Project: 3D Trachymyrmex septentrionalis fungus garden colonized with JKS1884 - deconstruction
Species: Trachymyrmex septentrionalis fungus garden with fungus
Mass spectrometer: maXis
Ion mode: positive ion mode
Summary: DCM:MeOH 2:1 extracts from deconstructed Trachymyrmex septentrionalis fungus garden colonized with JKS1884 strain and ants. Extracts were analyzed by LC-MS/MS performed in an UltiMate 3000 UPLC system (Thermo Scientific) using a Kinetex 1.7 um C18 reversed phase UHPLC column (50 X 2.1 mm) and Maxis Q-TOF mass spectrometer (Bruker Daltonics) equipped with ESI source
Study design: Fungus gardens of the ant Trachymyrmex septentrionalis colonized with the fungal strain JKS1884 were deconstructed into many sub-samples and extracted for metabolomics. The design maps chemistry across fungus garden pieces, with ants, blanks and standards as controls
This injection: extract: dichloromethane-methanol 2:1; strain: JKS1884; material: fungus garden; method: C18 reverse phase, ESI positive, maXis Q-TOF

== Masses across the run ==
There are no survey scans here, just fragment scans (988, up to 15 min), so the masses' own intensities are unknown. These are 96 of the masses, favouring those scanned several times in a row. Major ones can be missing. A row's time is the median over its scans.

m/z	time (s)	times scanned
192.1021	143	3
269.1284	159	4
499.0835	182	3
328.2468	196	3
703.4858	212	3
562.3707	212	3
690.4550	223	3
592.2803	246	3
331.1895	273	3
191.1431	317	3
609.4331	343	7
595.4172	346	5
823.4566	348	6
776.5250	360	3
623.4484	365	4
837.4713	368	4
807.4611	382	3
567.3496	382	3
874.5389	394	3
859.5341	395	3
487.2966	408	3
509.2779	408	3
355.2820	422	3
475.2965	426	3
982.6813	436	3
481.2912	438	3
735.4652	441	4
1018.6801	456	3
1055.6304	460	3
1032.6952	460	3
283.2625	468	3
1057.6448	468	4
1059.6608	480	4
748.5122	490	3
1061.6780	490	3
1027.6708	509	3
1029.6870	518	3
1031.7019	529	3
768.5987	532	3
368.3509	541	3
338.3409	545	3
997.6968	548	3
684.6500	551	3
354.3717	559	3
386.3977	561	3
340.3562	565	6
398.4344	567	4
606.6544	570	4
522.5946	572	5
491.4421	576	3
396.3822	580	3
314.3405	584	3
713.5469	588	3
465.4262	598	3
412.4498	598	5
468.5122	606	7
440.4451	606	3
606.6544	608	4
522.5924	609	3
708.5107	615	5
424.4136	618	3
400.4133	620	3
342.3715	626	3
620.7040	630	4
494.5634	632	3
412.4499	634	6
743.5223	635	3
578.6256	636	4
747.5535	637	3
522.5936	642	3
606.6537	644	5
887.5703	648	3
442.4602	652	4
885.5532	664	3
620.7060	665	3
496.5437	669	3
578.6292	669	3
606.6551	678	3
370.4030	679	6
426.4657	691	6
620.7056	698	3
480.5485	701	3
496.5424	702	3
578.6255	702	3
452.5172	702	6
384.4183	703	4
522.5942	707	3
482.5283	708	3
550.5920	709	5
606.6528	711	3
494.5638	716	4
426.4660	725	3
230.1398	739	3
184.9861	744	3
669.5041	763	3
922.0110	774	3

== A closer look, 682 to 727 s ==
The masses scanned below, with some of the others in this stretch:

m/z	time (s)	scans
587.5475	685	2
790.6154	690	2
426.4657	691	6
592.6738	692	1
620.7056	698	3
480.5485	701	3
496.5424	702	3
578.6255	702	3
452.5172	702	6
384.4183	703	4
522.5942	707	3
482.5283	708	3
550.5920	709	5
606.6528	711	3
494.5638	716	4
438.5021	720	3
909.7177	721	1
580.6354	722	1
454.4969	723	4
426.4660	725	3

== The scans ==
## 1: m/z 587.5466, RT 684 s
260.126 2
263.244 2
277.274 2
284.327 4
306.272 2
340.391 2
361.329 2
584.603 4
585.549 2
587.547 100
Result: The ion is C36H72N2NaO2+. This ion alone may not settle the call.

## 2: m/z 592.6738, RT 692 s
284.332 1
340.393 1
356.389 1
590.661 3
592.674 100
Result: The ion is C41H86N+.

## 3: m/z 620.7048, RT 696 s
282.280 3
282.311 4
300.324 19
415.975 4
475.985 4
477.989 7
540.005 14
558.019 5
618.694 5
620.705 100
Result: Likely inorganic or metal-containing ion. This scan alone may not settle the call. (p = 0.67)

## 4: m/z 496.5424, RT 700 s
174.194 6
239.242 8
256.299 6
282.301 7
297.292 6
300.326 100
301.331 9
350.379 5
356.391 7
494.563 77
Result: The ion is C33H70NO+. This scan alone may not settle the call. (p = 0.92).
Annotated peaks: 356.391 C23H50NO+ | 300.326 C19H42NO+ | 256.299 C17H38N+

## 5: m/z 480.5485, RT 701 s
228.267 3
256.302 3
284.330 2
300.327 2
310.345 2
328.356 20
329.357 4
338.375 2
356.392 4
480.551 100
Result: Best ion formula, uncertain: C33H70N+. This scan alone may not settle the call.

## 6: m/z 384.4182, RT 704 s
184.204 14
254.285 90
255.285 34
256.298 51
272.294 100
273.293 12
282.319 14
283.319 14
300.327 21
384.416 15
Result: Best ion formula, uncertain: C25H54NO+. (p = 0.57).
Annotated peaks: 384.416 precursor | 300.327 C19H42NO+ (C6H12 lost) | 272.294 C17H38NO+ | 254.285 C17H36N+

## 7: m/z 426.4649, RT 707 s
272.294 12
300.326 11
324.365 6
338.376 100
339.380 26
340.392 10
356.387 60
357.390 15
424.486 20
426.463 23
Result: The ion is C28H60NO+. This scan alone may not settle the call.

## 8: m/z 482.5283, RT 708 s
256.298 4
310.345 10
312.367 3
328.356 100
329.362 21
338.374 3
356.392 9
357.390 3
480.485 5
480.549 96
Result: The ion is C32H68NO+. This scan alone may not settle the call.

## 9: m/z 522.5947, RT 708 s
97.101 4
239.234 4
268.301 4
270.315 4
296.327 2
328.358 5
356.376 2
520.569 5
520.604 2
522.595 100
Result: Best ion formula, uncertain: C36H76N+. This scan alone may not settle the call.

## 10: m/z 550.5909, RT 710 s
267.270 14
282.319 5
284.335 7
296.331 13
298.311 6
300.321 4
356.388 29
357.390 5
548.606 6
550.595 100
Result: Best ion formula, uncertain: C37H76NO+. This scan alone may not settle the call. (p = 0.80).
Annotated peaks: 550.595 precursor | 356.388 C23H50NO+ | 298.311 C19H40NO+ | 296.331 C20H42N+ | 267.270 C18H35O+

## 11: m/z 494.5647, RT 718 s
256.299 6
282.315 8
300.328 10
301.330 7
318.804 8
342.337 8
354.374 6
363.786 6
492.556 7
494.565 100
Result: Best ion formula, uncertain: C34H72N+.

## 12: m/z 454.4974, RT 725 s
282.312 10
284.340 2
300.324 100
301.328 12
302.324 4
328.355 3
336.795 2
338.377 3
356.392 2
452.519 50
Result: Best ion formula, uncertain: C30H64NO+. This scan alone may not settle the call.

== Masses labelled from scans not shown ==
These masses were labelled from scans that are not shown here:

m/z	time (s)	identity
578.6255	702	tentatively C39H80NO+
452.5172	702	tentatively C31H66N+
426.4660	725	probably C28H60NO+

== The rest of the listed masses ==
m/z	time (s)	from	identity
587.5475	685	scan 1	probably C36H72N2NaO2+
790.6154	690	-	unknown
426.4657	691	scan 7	probably C28H60NO+
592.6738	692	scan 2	probably C41H86N+
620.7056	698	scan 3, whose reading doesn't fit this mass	unknown
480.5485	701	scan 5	tentatively C33H70N+
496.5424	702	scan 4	probably C33H70NO+
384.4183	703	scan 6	tentatively C25H54NO+
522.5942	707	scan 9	tentatively C36H76N+
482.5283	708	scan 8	probably C32H68NO+
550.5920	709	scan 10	tentatively C37H76NO+
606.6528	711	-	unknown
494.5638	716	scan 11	tentatively C34H72N+
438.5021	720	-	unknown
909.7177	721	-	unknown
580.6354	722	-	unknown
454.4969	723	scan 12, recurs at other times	tentatively C30H64NO+ (perhaps background, or a peak's tail)